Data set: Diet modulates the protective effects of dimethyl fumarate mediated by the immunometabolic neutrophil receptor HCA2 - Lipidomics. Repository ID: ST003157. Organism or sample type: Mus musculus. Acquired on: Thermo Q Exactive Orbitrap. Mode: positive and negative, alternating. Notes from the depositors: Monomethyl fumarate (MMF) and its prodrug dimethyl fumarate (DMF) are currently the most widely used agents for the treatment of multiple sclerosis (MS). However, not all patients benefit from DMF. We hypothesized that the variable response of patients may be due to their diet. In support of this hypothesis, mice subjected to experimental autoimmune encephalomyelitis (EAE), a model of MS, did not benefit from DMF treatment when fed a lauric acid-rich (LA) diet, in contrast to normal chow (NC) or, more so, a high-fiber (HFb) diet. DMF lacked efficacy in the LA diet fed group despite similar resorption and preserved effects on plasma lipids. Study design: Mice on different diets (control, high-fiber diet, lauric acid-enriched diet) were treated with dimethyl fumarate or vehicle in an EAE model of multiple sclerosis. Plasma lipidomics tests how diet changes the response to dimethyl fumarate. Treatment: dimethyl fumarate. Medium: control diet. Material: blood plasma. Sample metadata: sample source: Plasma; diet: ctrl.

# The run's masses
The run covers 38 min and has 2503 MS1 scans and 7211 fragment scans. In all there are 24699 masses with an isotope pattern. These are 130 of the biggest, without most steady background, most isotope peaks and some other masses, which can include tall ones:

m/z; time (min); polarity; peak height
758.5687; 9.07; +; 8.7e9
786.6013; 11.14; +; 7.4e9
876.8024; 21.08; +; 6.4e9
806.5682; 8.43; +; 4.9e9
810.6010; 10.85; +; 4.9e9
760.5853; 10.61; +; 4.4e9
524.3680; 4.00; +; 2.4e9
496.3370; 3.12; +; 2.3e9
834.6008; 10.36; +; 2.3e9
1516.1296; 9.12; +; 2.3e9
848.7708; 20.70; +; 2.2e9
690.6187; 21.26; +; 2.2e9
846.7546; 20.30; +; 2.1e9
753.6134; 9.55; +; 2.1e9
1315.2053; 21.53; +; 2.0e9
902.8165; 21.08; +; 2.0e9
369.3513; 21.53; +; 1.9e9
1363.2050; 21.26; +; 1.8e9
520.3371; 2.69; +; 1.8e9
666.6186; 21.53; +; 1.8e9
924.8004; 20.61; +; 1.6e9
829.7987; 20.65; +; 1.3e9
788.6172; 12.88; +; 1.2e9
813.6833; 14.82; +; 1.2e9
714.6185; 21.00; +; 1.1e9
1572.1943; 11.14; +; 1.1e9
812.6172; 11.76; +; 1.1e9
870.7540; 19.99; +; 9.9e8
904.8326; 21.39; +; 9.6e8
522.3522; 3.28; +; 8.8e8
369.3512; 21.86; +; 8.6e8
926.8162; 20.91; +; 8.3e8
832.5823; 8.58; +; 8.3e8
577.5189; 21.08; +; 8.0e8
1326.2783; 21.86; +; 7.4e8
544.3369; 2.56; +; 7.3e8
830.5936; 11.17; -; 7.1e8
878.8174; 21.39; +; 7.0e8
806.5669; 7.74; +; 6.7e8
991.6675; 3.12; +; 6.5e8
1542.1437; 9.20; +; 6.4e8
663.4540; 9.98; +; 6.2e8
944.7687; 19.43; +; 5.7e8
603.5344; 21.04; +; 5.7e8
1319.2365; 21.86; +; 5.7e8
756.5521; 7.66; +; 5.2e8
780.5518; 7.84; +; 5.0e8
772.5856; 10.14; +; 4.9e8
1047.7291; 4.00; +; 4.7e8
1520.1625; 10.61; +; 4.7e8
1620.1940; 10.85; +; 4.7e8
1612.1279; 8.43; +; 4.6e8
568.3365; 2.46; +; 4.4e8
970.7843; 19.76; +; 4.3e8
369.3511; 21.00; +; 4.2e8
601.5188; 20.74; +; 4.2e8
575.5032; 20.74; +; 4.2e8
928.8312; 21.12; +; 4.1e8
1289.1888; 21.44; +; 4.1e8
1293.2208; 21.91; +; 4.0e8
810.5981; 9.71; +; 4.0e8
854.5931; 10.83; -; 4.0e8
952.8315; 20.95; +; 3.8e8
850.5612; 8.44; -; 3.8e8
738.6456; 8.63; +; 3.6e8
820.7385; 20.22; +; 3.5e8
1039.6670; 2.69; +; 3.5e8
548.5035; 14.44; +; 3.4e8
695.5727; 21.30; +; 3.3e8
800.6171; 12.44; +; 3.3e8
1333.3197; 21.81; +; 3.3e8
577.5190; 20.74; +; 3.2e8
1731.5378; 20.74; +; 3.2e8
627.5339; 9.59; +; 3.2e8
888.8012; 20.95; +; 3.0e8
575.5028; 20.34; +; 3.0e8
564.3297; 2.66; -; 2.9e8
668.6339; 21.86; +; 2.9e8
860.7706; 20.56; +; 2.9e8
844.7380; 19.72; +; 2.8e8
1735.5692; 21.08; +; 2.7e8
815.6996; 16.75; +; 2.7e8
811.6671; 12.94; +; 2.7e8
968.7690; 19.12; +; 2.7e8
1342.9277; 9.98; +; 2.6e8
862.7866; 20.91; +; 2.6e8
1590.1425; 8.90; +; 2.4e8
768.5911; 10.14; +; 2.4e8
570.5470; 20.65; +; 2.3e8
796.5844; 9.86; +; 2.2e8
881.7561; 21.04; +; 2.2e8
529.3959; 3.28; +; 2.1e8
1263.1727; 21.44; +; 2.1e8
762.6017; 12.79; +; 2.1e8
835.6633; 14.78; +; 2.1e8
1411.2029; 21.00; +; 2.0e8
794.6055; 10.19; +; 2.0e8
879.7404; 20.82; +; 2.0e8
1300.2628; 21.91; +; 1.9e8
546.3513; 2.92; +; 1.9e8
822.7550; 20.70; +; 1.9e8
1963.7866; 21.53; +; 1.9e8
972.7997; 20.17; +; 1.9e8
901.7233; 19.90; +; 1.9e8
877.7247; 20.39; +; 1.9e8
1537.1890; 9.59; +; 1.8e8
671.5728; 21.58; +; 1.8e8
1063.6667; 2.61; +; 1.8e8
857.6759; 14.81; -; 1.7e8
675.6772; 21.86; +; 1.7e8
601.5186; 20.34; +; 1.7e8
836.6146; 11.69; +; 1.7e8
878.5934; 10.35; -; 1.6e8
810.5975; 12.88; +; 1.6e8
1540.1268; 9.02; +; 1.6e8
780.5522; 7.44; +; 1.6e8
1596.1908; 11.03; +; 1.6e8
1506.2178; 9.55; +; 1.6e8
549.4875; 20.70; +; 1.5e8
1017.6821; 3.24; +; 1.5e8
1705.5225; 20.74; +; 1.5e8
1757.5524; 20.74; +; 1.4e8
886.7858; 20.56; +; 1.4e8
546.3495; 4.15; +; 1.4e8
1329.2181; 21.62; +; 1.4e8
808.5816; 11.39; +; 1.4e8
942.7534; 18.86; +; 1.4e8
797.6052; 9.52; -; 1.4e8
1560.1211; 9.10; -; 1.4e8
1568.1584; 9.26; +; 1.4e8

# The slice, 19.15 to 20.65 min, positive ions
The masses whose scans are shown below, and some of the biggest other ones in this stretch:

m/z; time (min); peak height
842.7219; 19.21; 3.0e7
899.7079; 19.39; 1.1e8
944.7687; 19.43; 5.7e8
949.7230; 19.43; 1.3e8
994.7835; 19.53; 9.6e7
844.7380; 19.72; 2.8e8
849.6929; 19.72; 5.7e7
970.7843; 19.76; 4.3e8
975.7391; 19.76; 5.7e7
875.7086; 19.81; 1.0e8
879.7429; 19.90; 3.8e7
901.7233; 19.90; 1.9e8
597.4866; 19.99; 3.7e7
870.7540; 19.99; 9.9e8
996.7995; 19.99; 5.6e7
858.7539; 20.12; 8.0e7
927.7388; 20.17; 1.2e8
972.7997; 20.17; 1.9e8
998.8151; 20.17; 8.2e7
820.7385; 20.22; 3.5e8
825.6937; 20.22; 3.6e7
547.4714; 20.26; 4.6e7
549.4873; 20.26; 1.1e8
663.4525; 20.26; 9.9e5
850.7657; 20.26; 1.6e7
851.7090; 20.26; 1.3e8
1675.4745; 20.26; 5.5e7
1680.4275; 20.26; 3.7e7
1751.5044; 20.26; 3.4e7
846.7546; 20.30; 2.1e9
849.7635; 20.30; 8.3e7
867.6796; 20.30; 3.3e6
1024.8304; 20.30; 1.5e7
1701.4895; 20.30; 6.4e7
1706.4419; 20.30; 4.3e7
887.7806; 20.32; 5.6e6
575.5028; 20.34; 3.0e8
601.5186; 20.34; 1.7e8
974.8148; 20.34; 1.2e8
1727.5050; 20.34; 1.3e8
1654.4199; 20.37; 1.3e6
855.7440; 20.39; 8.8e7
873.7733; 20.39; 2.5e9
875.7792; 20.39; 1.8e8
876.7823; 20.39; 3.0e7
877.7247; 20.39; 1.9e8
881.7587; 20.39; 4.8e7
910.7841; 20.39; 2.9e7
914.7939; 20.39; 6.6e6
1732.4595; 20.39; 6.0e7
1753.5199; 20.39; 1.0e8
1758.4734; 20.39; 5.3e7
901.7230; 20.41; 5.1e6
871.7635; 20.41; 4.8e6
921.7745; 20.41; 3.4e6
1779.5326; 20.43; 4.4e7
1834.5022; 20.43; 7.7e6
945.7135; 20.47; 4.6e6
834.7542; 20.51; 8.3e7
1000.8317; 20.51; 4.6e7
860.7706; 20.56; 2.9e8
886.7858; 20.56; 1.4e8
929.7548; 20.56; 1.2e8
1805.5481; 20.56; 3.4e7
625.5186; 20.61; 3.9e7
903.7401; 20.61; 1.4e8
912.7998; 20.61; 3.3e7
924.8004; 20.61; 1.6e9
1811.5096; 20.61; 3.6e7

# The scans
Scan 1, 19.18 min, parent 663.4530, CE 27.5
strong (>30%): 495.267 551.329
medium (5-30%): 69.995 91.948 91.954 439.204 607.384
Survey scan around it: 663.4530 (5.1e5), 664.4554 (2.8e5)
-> [M+H]+ of C42H63O4P; probably Tris(2,4-di-tert-butylphenyl)phosphate, CC(C)(C)c1ccc(OP(=O)(Oc2ccc(C(C)(C)C)cc2C(C)(C)C)Oc2ccc(C(C)(C)C)cc2C(C)(C)C)c(C(C)(C)C)c1 or a near isomer. Likely class: Organic phosphoric acids and derivatives.
Ranked candidates for C42H63O4P [M+H]+: Tris(2,4-di-tert-butylphenyl)phosphate, CC(C)(C)c1ccc(OP(=O)(Oc2ccc(C(C)(C)C)cc2C(C)(C)C)Oc2ccc(C(C)(C)C)cc2C(C)(C)C)c(C(C)(C)C)c1 48%; tris(3,5-ditert-butylphenyl) phosphate, CC(C)(C)c1cc(OP(=O)(Oc2cc(C(C)(C)C)cc(C(C)(C)C)c2)Oc2cc(C(C)(C)C)cc(C(C)(C)C)c2)cc(C(C)(C)C)c1 4%; something else 48%
Annotated peaks: 439.204 C26H32O4P+; 495.267 C30H40O4P+ (C12H24 lost); 551.329 C34H48O4P+ (C8H16 lost)

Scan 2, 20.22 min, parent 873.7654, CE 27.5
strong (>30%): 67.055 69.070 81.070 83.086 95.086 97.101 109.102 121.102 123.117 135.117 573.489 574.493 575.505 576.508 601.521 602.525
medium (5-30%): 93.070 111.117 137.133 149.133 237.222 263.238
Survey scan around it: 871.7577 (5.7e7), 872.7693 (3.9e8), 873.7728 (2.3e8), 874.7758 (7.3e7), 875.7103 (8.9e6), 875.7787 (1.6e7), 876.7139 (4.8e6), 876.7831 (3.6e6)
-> Composition C54H101N2O6+; not identified further. This ion alone may not settle the call.
Annotated peaks: 67.055 C5H7+; 69.070 C5H9+; 81.070 C6H9+; 83.086 C6H11+; 93.070 C7H9+; 95.086 C7H11+; 97.101 C7H13+; 109.102 C8H13+; 111.117 C8H15+; 121.102 C9H13+; 123.117 C9H15+; 135.117 C10H15+; 137.133 C10H17+; 149.133 C11H17+; 237.222 C16H29O+; 263.238 C18H31O+

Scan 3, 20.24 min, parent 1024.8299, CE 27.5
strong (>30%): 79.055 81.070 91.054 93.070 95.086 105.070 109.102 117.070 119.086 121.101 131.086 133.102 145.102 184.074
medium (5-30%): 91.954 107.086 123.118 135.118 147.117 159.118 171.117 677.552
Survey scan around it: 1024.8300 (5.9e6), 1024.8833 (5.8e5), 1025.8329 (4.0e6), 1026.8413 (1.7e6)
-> Precursor ion composition C67H110NO6+; no structure assigned.
Annotated peaks: 79.055 C6H7+; 81.070 C6H9+; 91.054 C7H7+; 93.070 C7H9+; 95.086 C7H11+; 105.070 C8H9+; 107.086 C8H11+; 109.102 C8H13+; 117.070 C9H9+; 119.086 C9H11+; 121.101 C9H13+; 123.118 C9H15+; 131.086 C10H11+; 133.102 C10H13+; 135.118 C10H15+; 145.102 C11H13+; 147.117 C11H15+; 159.118 C12H15+; 171.117 C13H15+; 677.552 C45H73O4+

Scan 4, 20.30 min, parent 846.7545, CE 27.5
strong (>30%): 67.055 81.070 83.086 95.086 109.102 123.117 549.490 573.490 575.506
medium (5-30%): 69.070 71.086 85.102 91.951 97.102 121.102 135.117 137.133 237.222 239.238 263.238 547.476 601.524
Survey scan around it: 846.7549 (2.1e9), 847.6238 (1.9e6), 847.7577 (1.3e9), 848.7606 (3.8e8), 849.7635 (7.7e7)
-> Lipid: TG 50:3 (C53H96O6, [M+NH4]+).
Annotated peaks: 67.055 C5H7+; 69.070 C5H9+; 71.086 C5H11+; 81.070 C6H9+; 83.086 C6H11+; 85.102 C6H13+; 95.086 C7H11+; 97.102 C7H13+; 109.102 C8H13+; 121.102 C9H13+; 123.117 C9H15+; 135.117 C10H15+; 137.133 C10H17+; 237.222 C16H29O+; 239.238 C16H31O+; 263.238 C18H31O+; 547.476 C35H63O4+; 549.490 C35H65O4+; 573.490 C37H65O4+; 575.506 C37H67O4+; 601.524 C39H69O4+

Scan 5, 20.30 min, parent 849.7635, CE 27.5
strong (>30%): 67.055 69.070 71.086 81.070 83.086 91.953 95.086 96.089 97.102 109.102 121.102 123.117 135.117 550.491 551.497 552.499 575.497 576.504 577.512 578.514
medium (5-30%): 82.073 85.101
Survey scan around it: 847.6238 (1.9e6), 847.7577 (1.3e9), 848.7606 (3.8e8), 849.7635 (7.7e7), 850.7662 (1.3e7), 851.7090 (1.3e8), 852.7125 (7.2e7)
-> Composition C52H101N2O6+; not identified further. This ion alone may not settle the call.
Annotated peaks: 67.055 C5H7+; 69.070 C5H9+; 71.086 C5H11+; 81.070 C6H9+; 83.086 C6H11+; 85.101 C6H13+; 95.086 C7H11+; 97.102 C7H13+; 109.102 C8H13+; 121.102 C9H13+; 123.117 C9H15+; 135.117 C10H15+; 552.499 C34H66NO4+; 575.497 C32H67N2O6+; 576.504 C36H66NO4+; 577.512 C36H67NO4+•; 578.514 C36H68NO4+

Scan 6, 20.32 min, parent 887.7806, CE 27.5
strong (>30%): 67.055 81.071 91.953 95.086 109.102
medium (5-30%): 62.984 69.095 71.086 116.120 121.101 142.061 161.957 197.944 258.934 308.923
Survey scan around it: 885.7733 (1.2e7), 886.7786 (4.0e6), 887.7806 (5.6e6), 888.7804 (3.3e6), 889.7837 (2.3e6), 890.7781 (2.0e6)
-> Composition C55H103N2O6+; not identified further. This ion alone may not settle the call.

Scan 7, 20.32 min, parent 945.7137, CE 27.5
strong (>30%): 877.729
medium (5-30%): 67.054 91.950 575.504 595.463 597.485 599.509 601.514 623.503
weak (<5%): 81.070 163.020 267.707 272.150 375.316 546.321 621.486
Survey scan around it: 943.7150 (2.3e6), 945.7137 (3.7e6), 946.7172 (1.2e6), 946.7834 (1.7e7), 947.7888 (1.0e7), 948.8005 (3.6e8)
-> Best ion formula, uncertain: C58H98NaO8+. This ion alone may not settle the call.
Annotated peaks: 67.054 C5H7+; 81.070 C6H9+; 595.463 C35H63O7+; 599.509 C39H67O4+; 601.514 C37H70NaO4+

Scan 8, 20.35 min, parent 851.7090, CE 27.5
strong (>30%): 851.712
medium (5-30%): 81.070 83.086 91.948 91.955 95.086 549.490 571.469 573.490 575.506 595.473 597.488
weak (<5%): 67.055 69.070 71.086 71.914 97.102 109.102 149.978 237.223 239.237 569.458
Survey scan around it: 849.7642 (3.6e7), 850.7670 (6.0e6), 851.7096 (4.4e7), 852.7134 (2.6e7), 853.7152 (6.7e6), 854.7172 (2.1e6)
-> Elutes with scan 4, and together they fit one molecule, C53H96O6, as [M+NH4]+ there and [M+Na]+ here. That would make the ion C53H96NaO6+.
Annotated peaks: 67.055 C5H7+; 69.070 C5H9+; 71.086 C5H11+; 81.070 C6H9+; 83.086 C6H11+; 95.086 C7H11+; 97.102 C7H13+; 109.102 C8H13+; 237.223 C16H29O+; 239.237 C16H31O+; 571.469 C35H64NaO4+; 595.473 C37H64NaO4+; 851.712 C53H96NaO6+ precursor

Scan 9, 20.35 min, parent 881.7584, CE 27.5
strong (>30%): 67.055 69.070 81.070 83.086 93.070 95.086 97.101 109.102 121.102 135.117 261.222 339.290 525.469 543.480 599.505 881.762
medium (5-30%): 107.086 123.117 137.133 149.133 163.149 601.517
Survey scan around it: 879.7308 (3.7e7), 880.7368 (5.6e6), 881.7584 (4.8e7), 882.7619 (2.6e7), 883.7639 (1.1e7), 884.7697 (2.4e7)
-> Best ion formula, uncertain: C57H101O6+.
Annotated peaks: 67.055 C5H7+; 69.070 C5H9+; 81.070 C6H9+; 83.086 C6H11+; 93.070 C7H9+; 95.086 C7H11+; 97.101 C7H13+; 107.086 C8H11+; 109.102 C8H13+; 121.102 C9H13+; 123.117 C9H15+; 135.117 C10H15+; 137.133 C10H17+; 149.133 C11H17+; 163.149 C12H19+; 261.222 C18H29O+; 339.290 C21H39O3+; 525.469 C36H61O2+; 543.480 C36H63O3+; 599.505 C39H67O4+; 601.517 C39H69O4+; 881.762 C57H101O6+ precursor

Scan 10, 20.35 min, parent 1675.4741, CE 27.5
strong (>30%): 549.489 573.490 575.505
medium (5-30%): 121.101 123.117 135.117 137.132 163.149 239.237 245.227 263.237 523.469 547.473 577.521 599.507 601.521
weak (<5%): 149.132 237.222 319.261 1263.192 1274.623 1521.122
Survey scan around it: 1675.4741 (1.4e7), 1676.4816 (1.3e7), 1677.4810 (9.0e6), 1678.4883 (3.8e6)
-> Elutes with scan 4, and together they fit one molecule, C53H96O6, as [M+NH4]+ there and [2M+NH4]+ here. That would make the ion C106H196NO12+.

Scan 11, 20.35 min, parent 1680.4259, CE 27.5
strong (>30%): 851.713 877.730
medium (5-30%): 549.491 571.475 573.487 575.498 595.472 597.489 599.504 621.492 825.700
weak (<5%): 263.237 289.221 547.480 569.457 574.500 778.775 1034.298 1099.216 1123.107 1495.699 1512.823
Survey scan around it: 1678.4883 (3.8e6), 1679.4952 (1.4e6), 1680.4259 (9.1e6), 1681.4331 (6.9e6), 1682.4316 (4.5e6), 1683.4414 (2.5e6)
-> Elutes with scan 4, and together they fit one molecule, C53H96O6, as [M+NH4]+ there and [2M+Na]+ here. So this ion is probably C106H192NaO12+.

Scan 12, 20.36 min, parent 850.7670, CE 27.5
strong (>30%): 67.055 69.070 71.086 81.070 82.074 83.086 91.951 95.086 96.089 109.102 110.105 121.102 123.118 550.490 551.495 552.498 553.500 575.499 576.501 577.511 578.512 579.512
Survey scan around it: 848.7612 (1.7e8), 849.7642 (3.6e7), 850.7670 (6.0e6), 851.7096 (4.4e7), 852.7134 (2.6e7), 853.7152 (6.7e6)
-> By mass alone: 123.118 C9H15+, 121.102 C9H13+, 109.102 C8H13+, 95.086 C7H11+, 83.086 C6H11+, 81.070 C6H9+, 71.086 C5H11+, 69.070 C5H9+, 67.055 C5H7+. Formula: undetermined. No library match.

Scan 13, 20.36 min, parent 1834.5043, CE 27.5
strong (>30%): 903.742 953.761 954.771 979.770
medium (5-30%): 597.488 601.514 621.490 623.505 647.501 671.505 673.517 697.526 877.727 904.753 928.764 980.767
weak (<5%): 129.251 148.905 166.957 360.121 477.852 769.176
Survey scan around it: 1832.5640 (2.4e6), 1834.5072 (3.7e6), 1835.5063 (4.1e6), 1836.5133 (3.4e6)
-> Best ion formula, uncertain: C120H201O12+. This ion alone may not settle the call. Some main peaks are unassigned, so the spectrum may be mixed.

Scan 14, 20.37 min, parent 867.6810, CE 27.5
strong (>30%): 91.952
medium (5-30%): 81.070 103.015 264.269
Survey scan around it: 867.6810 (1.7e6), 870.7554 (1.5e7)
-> Best ion formula, uncertain: C53H96KO6+. This ion alone may not settle the call. Some main peaks are unassigned, so the spectrum may be mixed.

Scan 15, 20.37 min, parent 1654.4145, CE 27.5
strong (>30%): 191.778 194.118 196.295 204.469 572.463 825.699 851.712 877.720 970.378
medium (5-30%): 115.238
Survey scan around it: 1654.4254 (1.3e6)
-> Best ion formula, uncertain: C106H189O12+. This ion alone may not settle the call. Some main peaks are unassigned, so the spectrum may be mixed.

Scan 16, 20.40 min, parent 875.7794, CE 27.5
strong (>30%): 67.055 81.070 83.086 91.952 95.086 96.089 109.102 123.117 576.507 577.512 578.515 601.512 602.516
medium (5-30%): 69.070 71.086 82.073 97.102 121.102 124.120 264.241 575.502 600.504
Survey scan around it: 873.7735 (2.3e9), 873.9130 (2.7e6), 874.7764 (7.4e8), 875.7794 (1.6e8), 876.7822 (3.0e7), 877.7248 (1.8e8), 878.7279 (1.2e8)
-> Best ion formula, uncertain: C54H103N2O6+. This ion alone may not settle the call.
Annotated peaks: 67.055 C5H7+; 69.070 C5H9+; 71.086 C5H11+; 81.070 C6H9+; 83.086 C6H11+; 95.086 C7H11+; 97.102 C7H13+; 109.102 C8H13+; 121.102 C9H13+; 123.117 C9H15+; 577.512 C36H67NO4+•; 578.515 C36H68NO4+; 601.512 C38H67NO4+•; 602.516 C38H68NO4+

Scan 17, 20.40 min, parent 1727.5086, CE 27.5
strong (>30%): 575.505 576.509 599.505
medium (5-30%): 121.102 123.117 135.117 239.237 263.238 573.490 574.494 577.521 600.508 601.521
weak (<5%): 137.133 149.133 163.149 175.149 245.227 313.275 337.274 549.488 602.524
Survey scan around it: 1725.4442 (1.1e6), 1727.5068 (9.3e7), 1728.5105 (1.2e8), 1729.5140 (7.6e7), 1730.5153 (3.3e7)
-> Best ion formula, uncertain: C110H200NO12+. This ion alone may not settle the call. Some main peaks are unassigned, so the spectrum may be mixed.

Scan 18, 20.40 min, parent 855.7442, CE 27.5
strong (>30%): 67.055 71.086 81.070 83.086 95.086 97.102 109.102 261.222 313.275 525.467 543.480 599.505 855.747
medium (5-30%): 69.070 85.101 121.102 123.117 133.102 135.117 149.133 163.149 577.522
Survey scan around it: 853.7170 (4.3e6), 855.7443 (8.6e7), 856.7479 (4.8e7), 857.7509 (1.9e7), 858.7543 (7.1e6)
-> C55H99O6+; most likely C55H98O6 as [M+H]+. No structure assigned. Likely class: Glycerolipids. A better scan would help confirm this.
Annotated peaks: 67.055 C5H7+; 69.070 C5H9+; 71.086 C5H11+; 81.070 C6H9+; 83.086 C6H11+; 85.101 C6H13+; 95.086 C7H11+; 97.102 C7H13+; 109.102 C8H13+; 121.102 C9H13+; 123.117 C9H15+; 133.102 C10H13+; 135.117 C10H15+; 149.133 C11H17+; 163.149 C12H19+; 261.222 C18H29O+; 313.275 C19H37O3+; 525.467 C36H61O2+; 543.480 C36H63O3+; 577.522 C37H69O4+; 599.505 C39H67O4+; 855.747 C55H99O6+ precursor

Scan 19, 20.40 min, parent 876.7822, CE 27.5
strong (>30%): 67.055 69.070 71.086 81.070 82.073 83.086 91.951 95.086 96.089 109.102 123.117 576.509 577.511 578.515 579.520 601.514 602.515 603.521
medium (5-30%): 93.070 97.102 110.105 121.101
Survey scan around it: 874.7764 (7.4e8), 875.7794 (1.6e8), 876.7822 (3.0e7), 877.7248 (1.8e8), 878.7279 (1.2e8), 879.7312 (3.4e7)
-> By mass alone: 123.117 C9H15+, 121.101 C9H13+, 109.102 C8H13+, 97.102 C7H13+, 95.086 C7H11+, 93.070 C7H9+, 83.086 C6H11+, 81.070 C6H9+, 71.086 C5H11+, 69.070 C5H9+, 67.055 C5H7+. Formula: undetermined. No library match.

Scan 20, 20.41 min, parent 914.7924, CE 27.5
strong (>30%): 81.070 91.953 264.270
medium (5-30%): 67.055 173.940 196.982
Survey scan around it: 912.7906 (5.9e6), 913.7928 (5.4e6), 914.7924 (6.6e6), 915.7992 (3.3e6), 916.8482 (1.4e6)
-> By mass alone: 81.070 C6H9+, 67.055 C5H7+. Formula: undetermined. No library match.

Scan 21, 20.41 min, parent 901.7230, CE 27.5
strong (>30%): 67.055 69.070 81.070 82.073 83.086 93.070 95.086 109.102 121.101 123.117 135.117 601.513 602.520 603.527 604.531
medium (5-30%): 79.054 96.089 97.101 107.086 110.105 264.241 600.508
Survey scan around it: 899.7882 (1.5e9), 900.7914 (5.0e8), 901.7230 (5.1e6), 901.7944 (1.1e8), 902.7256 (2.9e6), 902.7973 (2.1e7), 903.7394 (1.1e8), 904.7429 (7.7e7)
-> Best ion formula, uncertain: C57H98NaO6+. The spectrum may be mixed.
Annotated peaks: 67.055 C5H7+; 69.070 C5H9+; 79.054 C6H7+; 81.070 C6H9+; 83.086 C6H11+; 93.070 C7H9+; 95.086 C7H11+; 97.101 C7H13+; 107.086 C8H11+; 109.102 C8H13+; 121.101 C9H13+; 123.117 C9H15+; 135.117 C10H15+

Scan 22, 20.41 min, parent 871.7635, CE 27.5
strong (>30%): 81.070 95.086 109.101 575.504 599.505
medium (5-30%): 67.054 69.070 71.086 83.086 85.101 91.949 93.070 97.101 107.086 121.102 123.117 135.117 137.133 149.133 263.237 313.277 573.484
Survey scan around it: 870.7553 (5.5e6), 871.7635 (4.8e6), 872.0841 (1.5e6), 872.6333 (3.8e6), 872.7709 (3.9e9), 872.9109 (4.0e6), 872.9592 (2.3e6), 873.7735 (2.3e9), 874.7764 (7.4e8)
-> Best ion formula, uncertain: C55H100NO6+.

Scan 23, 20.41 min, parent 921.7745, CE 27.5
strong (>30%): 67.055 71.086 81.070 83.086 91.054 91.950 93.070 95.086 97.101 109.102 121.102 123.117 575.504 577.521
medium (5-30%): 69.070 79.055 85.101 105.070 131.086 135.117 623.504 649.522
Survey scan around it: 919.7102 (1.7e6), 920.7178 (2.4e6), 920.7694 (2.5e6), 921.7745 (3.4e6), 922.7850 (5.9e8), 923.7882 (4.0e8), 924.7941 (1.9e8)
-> Best ion formula, uncertain: C59H102NO6+.

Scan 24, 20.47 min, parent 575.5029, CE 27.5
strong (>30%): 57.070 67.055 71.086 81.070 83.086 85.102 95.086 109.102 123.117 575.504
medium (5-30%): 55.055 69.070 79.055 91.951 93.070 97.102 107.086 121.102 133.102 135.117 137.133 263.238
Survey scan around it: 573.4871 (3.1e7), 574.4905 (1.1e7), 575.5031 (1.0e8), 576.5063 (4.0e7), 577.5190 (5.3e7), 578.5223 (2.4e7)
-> Composition C37H67O4+; not identified further.
Annotated peaks: 55.055 C4H7+; 57.070 C4H9+; 67.055 C5H7+; 69.070 C5H9+; 71.086 C5H11+; 79.055 C6H7+; 81.070 C6H9+; 83.086 C6H11+; 85.102 C6H13+; 93.070 C7H9+; 95.086 C7H11+; 97.102 C7H13+; 107.086 C8H11+; 109.102 C8H13+; 121.102 C9H13+; 123.117 C9H15+; 133.102 C10H13+; 135.117 C10H15+; 137.133 C10H17+; 263.238 C18H31O+; 575.504 C37H67O4+ precursor

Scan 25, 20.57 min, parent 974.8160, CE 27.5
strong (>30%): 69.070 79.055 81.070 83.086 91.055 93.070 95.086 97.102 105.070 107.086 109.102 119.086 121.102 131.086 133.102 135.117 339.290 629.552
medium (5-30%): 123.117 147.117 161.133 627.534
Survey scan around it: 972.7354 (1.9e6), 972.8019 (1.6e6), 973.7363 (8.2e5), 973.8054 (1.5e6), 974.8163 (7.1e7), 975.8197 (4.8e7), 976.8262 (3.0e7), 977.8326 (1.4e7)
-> Best ion formula, uncertain: C63H108NO6+.
Annotated peaks: 69.070 C5H9+; 79.055 C6H7+; 81.070 C6H9+; 83.086 C6H11+; 91.055 C7H7+; 93.070 C7H9+; 95.086 C7H11+; 97.102 C7H13+; 105.070 C8H9+; 107.086 C8H11+; 109.102 C8H13+; 119.086 C9H11+; 121.102 C9H13+; 123.117 C9H15+; 131.086 C10H11+; 133.102 C10H13+; 135.117 C10H15+; 147.117 C11H15+; 161.133 C12H17+; 339.290 C21H39O3+; 627.534 C41H71O4+; 629.552 C41H73O4+

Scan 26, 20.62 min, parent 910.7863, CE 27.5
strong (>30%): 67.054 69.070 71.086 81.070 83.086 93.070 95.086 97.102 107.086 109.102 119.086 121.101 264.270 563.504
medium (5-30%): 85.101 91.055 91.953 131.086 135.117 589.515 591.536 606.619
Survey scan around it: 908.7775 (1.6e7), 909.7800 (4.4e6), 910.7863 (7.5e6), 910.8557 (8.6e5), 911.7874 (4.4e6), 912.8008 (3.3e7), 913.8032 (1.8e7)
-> Composition C58H104NO6+; not identified further. Likely class: Glycerolipids.
Annotated peaks: 67.054 C5H7+; 69.070 C5H9+; 71.086 C5H11+; 81.070 C6H9+; 83.086 C6H11+; 85.101 C6H13+; 91.055 C7H7+; 93.070 C7H9+; 95.086 C7H11+; 97.102 C7H13+; 107.086 C8H11+; 109.102 C8H13+; 119.086 C9H11+; 121.101 C9H13+; 131.086 C10H11+; 135.117 C10H15+; 264.270 C18H34N+; 563.504 C36H67O4+; 591.536 C38H71O4+; 606.619 C40H80NO2+

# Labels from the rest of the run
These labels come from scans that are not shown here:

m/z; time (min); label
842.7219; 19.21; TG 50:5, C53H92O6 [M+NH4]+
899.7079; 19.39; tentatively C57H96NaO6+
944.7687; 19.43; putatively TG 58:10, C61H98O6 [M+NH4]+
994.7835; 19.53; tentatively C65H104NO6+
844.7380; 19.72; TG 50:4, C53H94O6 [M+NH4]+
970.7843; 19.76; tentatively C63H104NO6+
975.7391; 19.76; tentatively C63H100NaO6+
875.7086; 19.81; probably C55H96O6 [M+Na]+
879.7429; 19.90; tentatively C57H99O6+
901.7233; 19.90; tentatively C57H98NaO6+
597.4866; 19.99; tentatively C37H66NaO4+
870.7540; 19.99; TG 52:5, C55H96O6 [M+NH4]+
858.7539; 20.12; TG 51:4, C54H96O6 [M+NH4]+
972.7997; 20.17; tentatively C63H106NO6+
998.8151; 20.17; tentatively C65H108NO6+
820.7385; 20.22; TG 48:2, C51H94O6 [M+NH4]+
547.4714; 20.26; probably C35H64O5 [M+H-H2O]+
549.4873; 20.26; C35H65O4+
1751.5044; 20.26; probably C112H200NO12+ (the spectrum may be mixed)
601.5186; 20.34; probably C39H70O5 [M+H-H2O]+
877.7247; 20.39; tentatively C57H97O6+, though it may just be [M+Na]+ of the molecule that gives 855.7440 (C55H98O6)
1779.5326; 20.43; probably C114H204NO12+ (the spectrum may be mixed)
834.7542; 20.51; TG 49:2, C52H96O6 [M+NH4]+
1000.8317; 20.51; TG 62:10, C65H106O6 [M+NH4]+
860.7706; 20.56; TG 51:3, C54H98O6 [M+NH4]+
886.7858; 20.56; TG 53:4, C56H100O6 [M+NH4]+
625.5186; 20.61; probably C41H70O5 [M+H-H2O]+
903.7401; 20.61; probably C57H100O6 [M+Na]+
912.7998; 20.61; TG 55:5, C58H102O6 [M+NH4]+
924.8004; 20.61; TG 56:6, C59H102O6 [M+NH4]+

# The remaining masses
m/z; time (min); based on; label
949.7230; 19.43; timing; probably [M+Na]+ of the molecule that gives 944.7687 (putatively TG 58:10)
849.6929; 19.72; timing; probably [M+Na]+ of the molecule that gives 844.7380 (TG 50:4)
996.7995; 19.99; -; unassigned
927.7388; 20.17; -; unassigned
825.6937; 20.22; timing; probably [M+Na]+ of the molecule that gives 820.7385 (TG 48:2)
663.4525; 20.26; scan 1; likely Tris(2,4-di-tert-butylphenyl)phosphate or an isomer, C42H63O4P [M+H]+, usually a lab contaminant
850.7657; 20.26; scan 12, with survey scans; probably an isotope peak of 846.7546
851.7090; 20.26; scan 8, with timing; probably [M+Na]+ of the molecule that gives 846.7546 (TG 50:3)
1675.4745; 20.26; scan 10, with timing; probably [2M+NH4]+ of the molecule that gives 846.7546 (TG 50:3)
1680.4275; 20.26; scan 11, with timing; probably [2M+Na]+ of the molecule that gives 846.7546 (TG 50:3)
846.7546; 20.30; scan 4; TG 50:3, C53H96O6 [M+NH4]+
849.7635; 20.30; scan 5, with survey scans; probably an isotope peak of 846.7546, and not the ion that its scan alone suggests
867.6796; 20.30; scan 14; tentatively C53H96KO6+ (the spectrum may be mixed)
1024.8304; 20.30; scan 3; C67H110NO6+
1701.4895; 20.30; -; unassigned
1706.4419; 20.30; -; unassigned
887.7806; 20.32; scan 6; probably C55H103N2O6+
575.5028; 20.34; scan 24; C37H67O4+
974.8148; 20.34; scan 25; tentatively C63H108NO6+
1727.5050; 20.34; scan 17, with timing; probably [2M+NH4]+ of the molecule that gives 855.7440 (C55H98O6)
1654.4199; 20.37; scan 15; tentatively C106H189O12+ (the spectrum may be mixed)
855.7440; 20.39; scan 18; probably C55H98O6 [M+H]+
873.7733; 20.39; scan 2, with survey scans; probably an isotope peak of 872.7706, and not the ion that its scan alone suggests
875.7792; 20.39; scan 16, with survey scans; probably an isotope peak of 872.7706, and not the ion that its scan alone suggests
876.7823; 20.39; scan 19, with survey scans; probably an isotope peak of 872.7706
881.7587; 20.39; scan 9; tentatively C57H101O6+
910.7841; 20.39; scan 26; C58H104NO6+
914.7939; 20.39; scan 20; unassigned
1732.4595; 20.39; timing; probably [2M+Na]+ of the molecule that gives 855.7440 (C55H98O6)
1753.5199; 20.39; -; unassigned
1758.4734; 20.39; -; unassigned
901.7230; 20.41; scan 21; tentatively C57H98NaO6+ (the spectrum may be mixed)
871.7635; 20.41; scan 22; perhaps an isotope peak of C55H100NO6+
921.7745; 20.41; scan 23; perhaps an isotope peak of C59H102NO6+
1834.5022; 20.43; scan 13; tentatively C120H201O12+ (the spectrum may be mixed)
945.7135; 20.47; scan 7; tentatively C58H98NaO8+
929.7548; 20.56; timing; probably [M+Na]+ of the molecule that gives 924.8004 (TG 56:6)
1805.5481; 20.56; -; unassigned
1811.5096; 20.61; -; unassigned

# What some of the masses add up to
- At 19.43 min, 2 masses probably come from one molecule, putatively TG 58:10 (C61H98O6): 944.7687 [M+NH4]+ and 949.7230 [M+Na]+.
- At 19.72 min, 2 masses probably come from one molecule, TG 50:4 (C53H94O6): 844.7380 [M+NH4]+ and 849.6929 [M+Na]+.
- At 20.22 min, 2 masses probably come from one molecule, TG 48:2 (C51H94O6): 820.7385 [M+NH4]+ and 825.6937 [M+Na]+.
- At 20.30 min, 4 masses probably come from one molecule, TG 50:3 (C53H96O6): 846.7546 [M+NH4]+, 851.7090 [M+Na]+, 1680.4275 [2M+Na]+ and 1675.4745 [2M+NH4]+.
- At 20.39 min, 3 masses probably come from one molecule, C55H98O6: 855.7440 [M+H]+, 1732.4595 [2M+Na]+ and 1727.5050 [2M+NH4]+.
- At 20.61 min, 2 masses probably come from one molecule, TG 56:6 (C59H102O6): 924.8004 [M+NH4]+ and 929.7548 [M+Na]+.